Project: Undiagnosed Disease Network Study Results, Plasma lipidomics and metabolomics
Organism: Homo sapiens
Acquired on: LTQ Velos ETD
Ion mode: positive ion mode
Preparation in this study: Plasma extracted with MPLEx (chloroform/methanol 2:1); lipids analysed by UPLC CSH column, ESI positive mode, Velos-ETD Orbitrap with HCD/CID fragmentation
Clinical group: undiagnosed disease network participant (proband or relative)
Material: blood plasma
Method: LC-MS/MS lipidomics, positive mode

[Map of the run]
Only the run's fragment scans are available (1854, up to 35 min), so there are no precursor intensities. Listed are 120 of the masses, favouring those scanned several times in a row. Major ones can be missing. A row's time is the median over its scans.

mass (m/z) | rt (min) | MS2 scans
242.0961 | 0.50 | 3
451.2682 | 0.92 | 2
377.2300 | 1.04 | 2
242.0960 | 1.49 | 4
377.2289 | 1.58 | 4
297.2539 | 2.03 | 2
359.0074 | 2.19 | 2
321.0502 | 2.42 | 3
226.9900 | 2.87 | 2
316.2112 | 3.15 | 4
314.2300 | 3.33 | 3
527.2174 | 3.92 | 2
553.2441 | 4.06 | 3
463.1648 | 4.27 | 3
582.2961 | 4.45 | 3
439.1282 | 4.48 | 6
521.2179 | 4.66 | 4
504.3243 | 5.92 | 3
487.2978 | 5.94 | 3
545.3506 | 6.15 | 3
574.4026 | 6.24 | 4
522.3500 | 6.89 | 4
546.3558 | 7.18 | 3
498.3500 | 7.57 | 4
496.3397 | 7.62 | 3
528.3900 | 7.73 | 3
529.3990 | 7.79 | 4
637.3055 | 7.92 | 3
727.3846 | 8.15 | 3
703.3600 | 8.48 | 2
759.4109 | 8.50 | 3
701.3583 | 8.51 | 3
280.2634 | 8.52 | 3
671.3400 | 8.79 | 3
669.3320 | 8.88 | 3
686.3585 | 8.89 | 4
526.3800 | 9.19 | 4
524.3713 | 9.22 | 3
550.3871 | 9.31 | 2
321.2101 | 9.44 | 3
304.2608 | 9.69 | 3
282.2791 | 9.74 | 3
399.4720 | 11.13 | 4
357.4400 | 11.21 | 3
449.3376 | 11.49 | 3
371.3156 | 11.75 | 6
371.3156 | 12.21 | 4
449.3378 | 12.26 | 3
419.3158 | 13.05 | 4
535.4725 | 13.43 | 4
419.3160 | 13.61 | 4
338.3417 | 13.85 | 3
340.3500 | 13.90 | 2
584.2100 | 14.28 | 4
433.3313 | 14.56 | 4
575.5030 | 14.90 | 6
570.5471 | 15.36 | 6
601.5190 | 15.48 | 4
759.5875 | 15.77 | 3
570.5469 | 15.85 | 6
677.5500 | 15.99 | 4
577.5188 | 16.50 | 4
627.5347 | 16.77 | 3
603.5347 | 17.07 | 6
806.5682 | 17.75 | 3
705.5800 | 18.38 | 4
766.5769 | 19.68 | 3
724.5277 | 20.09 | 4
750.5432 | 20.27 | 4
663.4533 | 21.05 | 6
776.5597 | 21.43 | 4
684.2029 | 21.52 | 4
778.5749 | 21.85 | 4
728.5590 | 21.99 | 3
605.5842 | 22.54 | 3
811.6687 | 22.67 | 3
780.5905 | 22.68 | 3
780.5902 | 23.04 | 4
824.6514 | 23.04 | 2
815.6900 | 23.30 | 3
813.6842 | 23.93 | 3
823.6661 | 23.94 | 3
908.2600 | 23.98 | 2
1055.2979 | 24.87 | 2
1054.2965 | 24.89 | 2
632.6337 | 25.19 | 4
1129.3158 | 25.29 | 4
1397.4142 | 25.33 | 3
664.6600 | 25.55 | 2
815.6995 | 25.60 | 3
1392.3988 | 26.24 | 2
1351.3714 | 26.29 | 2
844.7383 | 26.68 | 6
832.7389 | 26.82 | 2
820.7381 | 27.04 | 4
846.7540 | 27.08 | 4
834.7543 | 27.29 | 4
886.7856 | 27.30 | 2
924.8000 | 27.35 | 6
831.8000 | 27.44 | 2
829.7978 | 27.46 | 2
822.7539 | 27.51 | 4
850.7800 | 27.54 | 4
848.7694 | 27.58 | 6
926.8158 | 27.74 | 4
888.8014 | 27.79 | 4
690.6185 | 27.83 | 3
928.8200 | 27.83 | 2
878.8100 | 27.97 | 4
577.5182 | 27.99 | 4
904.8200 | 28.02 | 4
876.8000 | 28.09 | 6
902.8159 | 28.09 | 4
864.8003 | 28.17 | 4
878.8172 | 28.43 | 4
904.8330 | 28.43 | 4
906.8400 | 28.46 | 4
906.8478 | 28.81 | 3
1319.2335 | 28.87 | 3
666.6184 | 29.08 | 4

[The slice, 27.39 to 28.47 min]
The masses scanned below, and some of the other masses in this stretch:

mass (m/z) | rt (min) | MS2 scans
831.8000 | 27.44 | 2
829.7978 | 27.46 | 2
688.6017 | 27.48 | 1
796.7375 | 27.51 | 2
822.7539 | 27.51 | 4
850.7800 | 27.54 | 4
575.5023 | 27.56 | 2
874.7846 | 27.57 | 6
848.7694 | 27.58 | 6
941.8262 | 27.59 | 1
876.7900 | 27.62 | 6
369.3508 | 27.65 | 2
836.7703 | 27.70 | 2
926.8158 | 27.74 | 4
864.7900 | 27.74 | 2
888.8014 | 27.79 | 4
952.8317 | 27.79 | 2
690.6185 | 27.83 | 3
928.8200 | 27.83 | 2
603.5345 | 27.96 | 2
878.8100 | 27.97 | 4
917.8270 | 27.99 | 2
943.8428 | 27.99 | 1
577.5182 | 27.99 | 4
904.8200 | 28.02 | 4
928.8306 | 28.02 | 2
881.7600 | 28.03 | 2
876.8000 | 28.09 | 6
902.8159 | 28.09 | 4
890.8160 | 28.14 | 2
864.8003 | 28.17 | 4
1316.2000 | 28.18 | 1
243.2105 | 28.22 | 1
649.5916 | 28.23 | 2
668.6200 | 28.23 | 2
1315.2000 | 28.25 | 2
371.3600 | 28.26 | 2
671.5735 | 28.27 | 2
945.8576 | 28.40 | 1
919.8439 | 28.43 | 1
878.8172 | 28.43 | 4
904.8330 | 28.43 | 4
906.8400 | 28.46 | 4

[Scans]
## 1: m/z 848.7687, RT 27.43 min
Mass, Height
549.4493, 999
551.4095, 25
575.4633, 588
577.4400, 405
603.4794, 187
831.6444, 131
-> Best ion formula, uncertain: C53H102NO6+. A better scan would help confirm this. Much of the strong signal is not assigned to this ion.

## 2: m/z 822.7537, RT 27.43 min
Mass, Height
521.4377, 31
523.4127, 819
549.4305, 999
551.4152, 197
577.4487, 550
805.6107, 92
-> Best ion formula, uncertain: C51H100NO6+. A better scan would help confirm this. Much of the strong signal is not assigned to this ion.

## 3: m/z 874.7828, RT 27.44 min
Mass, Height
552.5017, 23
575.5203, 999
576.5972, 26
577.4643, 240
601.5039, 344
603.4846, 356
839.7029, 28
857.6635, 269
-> Best ion formula, uncertain: C55H104NO6+.

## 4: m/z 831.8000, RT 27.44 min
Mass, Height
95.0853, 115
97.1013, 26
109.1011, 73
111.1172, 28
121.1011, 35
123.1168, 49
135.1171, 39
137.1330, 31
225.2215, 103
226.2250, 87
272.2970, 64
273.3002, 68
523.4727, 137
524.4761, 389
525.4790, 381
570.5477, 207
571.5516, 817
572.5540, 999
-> Low-mass fragments fit 109.1011 C8H13+, 95.0853 C7H11+. Formula: undetermined. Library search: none.

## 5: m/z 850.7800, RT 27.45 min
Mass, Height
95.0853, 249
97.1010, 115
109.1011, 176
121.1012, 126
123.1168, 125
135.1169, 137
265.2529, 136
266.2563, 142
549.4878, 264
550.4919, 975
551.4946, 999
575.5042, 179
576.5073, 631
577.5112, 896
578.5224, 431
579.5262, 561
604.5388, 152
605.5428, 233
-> Low-mass fragments fit 135.1169 C10H15+, 123.1168 C9H15+, 121.1012 C9H13+, 109.1011 C8H13+, 97.1010 C7H13+, 95.0853 C7H11+. Formula: undetermined. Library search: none.

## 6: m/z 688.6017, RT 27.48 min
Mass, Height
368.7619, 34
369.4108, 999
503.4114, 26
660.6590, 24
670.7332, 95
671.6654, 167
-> A weak lead: CE 20:5, C47H74O2, [M+NH4]+. A better scan would help confirm this.
Peaks:
  m/z 369.4108 C25H53O+

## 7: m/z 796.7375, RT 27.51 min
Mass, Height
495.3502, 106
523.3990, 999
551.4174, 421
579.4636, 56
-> Best ion formula, uncertain: C49H98NO6+. Much of the strong signal is not assigned to this ion.

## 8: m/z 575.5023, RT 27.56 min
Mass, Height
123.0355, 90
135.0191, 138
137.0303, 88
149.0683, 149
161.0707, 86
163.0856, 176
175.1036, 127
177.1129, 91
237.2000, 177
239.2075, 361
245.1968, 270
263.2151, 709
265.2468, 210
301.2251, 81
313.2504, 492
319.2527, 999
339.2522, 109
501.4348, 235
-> Composition C37H67O4+; not identified further. A better scan would help confirm this. Much of the strong signal is not assigned to this ion.

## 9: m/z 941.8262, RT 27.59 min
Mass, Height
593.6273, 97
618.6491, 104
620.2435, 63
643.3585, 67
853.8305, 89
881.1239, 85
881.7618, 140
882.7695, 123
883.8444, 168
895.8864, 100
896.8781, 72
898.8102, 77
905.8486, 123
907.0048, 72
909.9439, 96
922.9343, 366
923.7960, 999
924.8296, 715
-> Best ion formula, uncertain: C59H109N2O6+. This ion alone may not settle the call.
Peaks:
  m/z 881.7618 C57H101O6+ (loss of C2H8N2)
  m/z 882.7695 C57H102O6+•
  m/z 923.7960 C59H105NO6+•
  m/z 924.8296 C59H108N2O5+•

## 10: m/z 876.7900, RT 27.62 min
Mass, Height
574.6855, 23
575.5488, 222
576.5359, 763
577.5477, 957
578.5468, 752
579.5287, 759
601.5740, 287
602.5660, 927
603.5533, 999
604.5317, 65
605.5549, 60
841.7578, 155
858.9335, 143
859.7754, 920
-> Best ion formula, uncertain: C55H104NO6+. What was isolated is the M+2 isotope of that ion.

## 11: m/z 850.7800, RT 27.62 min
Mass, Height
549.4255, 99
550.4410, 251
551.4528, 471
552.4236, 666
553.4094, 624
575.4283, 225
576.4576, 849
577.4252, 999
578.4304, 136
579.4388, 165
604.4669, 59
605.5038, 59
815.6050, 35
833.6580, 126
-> Best ion formula, uncertain: C53H102NO6+. What was isolated is the M+2 isotope of that ion.

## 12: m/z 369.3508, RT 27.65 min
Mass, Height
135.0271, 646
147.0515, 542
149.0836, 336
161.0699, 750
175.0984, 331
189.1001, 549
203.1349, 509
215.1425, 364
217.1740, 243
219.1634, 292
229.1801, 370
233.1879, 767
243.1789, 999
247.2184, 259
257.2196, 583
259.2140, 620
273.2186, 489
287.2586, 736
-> Composition C27H45+; not identified further. A better scan would help confirm this. Much of the strong signal is not assigned to this ion.

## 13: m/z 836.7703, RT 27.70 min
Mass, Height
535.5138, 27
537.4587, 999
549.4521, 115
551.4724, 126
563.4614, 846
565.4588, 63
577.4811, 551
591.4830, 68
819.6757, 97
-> Composition C52H102NO6+; not identified further. A better scan would help confirm this. Much of the strong signal is not assigned to this ion.

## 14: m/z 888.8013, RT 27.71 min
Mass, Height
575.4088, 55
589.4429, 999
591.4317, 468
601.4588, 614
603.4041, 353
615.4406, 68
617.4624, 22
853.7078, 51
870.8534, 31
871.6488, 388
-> Composition C56H106NO6+; not identified further. A better scan would help confirm this. Much of the strong signal is not assigned to this ion.

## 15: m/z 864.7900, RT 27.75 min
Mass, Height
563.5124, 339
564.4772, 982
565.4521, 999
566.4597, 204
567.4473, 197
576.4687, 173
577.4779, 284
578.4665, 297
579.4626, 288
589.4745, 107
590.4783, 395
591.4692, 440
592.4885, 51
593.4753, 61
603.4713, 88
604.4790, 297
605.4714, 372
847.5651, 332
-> Best ion formula, uncertain: C54H104NO6+. What was isolated is the M+2 isotope of that ion.

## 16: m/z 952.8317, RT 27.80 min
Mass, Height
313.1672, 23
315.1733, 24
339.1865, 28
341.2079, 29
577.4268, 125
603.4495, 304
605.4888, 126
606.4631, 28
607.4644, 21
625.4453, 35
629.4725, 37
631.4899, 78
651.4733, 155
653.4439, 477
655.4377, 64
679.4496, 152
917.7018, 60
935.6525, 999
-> Best ion formula, uncertain: C61H110NO6+. Much of the strong signal is not assigned to this ion.

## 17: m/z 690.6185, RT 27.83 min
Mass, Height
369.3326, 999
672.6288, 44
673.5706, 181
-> Best ion formula, uncertain: C47H80NO2+. A better scan would help confirm this. Much of the strong signal is not assigned to this ion.

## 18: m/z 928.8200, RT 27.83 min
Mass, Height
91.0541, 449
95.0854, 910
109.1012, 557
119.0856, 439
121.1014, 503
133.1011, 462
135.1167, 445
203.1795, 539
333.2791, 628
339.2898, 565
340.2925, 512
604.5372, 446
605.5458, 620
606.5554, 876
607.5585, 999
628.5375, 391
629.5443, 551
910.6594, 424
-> Composition C59H108NO6+; not identified further. What was isolated is the M+2 isotope of that ion.

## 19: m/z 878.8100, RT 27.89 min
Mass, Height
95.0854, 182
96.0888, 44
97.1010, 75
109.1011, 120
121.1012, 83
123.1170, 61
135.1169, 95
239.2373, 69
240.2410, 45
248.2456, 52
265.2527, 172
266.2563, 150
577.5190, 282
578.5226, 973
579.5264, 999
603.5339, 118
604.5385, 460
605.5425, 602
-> Best ion formula, uncertain: C55H106NO6+. What was isolated is the M+2 isotope of that ion.

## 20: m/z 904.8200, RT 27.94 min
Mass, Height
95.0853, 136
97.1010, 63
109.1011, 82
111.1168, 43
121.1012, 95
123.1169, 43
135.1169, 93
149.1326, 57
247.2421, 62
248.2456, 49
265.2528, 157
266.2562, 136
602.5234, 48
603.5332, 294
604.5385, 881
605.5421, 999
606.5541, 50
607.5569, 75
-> Best ion formula, uncertain: C57H108NO6+. What was isolated is the M+2 isotope of that ion.

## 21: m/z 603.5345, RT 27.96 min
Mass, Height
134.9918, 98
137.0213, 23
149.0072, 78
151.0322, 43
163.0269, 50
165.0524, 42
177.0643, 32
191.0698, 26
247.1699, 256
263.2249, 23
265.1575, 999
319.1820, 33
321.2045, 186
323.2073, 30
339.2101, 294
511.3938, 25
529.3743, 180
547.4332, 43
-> Best ion formula, uncertain: C39H71O4+.

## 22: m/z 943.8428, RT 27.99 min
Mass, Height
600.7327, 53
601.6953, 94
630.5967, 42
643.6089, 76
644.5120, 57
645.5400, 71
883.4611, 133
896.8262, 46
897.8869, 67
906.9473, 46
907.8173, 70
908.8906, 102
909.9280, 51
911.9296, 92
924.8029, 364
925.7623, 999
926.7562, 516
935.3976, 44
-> Best ion formula, uncertain: C59H111N2O6+. This ion alone may not settle the call. Much of the strong signal is not assigned to this ion.

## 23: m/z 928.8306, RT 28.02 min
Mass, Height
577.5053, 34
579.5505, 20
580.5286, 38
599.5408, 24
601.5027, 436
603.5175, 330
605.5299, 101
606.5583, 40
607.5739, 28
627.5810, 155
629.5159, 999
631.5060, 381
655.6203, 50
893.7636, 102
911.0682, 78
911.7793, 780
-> Best ion formula, uncertain: C59H110NO6+. A better scan would help confirm this.

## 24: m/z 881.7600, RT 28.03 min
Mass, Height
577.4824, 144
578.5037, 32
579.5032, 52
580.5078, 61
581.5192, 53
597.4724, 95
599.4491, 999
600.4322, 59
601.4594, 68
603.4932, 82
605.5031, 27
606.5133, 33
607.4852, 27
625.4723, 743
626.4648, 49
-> Composition C55H102NaO6+; not identified further. A better scan would help confirm this. Much of the strong signal is not assigned to this ion.

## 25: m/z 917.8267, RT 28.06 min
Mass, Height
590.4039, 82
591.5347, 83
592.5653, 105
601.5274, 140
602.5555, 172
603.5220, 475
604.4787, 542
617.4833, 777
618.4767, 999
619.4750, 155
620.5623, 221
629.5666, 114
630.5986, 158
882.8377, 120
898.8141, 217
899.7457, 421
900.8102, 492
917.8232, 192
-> Best ion formula, uncertain: C57H109N2O6+. A better scan would help confirm this.

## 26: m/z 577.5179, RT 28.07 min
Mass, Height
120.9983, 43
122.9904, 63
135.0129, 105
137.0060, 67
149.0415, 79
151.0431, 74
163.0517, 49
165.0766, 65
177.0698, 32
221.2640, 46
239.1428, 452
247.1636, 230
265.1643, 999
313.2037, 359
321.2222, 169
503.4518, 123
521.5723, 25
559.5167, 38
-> Composition C37H69O4+; not identified further. A better scan would help confirm this. Much of the strong signal is not assigned to this ion.

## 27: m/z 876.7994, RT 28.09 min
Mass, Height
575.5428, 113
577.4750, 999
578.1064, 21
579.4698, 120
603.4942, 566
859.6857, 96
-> Best ion formula, uncertain: C55H106NO6+. A better scan would help confirm this.

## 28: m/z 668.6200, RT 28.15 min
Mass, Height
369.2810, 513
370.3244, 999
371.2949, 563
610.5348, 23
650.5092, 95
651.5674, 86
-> Best ion formula, uncertain: C41H82NO5+. A better scan would help confirm this. Much of the strong signal is not assigned to this ion.

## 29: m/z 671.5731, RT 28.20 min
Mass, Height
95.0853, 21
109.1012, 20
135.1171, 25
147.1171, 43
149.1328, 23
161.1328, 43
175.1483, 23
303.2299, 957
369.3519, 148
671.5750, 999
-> C45H76O2, [M+Na]+: CE 18:2 or an isomer (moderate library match).
Peaks:
  m/z 161.1328 C12H17+
  m/z 303.2299 C18H32NaO2+
  m/z 369.3519 C27H45+
  m/z 671.5750 precursor

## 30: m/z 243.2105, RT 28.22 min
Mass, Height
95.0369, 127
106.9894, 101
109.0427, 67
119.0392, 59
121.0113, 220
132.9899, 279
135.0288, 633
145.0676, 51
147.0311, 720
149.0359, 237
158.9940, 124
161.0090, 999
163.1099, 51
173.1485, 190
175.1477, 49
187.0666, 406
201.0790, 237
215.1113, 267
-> Composition C18H27+; not identified further. A better scan would help confirm this. Much of the strong signal is not assigned to this ion.

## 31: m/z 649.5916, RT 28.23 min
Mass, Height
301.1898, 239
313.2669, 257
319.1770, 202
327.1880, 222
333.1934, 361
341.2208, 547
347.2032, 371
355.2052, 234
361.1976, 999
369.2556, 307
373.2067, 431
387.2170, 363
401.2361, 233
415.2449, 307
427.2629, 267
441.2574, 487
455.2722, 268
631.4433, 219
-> Appears at about the same time as scan 29, and the two masses fit one molecule, C45H76O2, as [M+Na]+ there and [M+H]+ here. So this ion is probably C45H77O2+.

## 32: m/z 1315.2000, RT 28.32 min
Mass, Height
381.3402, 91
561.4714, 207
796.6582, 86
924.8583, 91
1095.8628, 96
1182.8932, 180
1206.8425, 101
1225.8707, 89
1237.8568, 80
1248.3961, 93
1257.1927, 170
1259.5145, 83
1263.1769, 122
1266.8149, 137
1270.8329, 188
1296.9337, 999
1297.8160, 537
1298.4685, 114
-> Composition C90H156NO4+; not identified further. This ion alone may not settle the call. Much of the strong signal is not assigned to this ion.

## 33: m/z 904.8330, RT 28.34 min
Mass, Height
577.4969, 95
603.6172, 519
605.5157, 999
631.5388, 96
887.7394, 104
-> Best ion formula, uncertain: C57H110NO6+.
Peaks:
  m/z 605.5157 C38H69O5+

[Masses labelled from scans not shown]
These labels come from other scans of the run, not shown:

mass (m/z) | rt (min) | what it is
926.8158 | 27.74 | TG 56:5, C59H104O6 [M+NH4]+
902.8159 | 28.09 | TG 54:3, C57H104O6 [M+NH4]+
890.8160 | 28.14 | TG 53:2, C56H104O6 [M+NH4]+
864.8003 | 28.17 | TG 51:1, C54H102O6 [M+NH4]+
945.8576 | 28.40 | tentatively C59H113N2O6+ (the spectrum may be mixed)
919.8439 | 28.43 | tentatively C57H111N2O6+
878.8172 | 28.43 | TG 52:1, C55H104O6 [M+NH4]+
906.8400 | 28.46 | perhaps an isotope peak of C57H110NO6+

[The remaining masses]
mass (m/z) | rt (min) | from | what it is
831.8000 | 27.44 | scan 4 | unlabelled
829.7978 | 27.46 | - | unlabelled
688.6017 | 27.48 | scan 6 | tentatively CE 20:5, C47H74O2 [M+NH4]+
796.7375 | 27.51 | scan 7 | tentatively C49H98NO6+ (the spectrum may be mixed)
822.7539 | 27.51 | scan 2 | tentatively C51H100NO6+ (the spectrum may be mixed)
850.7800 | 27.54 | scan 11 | perhaps an isotope peak of C53H102NO6+
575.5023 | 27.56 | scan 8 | probably C37H67O4+ (the spectrum may be mixed)
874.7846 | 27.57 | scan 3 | tentatively C55H104NO6+
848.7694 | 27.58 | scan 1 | tentatively C53H102NO6+ (the spectrum may be mixed)
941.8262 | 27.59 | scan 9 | tentatively C59H109N2O6+
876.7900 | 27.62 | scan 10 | perhaps an isotope peak of C55H104NO6+
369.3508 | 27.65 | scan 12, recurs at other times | probably C27H45+ (the spectrum may be mixed) (perhaps background, or a peak's tail)
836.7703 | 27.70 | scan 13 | probably C52H102NO6+ (the spectrum may be mixed)
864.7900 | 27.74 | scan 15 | perhaps an isotope peak of C54H104NO6+
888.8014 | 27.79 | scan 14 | probably C56H106NO6+ (the spectrum may be mixed)
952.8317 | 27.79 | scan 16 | tentatively C61H110NO6+ (the spectrum may be mixed)
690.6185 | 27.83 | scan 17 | tentatively C47H80NO2+ (the spectrum may be mixed)
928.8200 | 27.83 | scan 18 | perhaps an isotope peak of C59H108NO6+
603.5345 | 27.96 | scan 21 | tentatively C39H71O4+
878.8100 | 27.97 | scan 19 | perhaps an isotope peak of C55H106NO6+
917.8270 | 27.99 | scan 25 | tentatively C57H109N2O6+
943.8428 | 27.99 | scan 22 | tentatively C59H111N2O6+ (the spectrum may be mixed)
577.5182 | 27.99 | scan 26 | probably C37H69O4+ (the spectrum may be mixed)
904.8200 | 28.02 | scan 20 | perhaps an isotope peak of C57H108NO6+
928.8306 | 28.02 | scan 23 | tentatively C59H110NO6+
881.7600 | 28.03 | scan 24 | probably C55H102NaO6+ (the spectrum may be mixed)
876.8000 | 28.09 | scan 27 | tentatively C55H106NO6+
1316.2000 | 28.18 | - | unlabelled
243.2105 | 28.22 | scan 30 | probably C18H27+ (the spectrum may be mixed)
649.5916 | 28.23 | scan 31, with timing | probably [M+H]+ of the molecule that gives 671.5735 (tentatively CE 18:2 or an isomer)
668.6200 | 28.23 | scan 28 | tentatively C41H82NO5+ (the spectrum may be mixed)
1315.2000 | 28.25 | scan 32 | probably C90H156NO4+ (the spectrum may be mixed)
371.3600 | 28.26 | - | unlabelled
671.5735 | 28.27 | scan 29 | tentatively CE 18:2 or an isomer, C45H76O2 [M+Na]+
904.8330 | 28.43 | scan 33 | tentatively C57H110NO6+

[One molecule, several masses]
- At 28.27 min, 2 masses probably come from one molecule, tentatively CE 18:2 or an isomer (C45H76O2): 671.5735 [M+Na]+ and 649.5916 [M+H]+.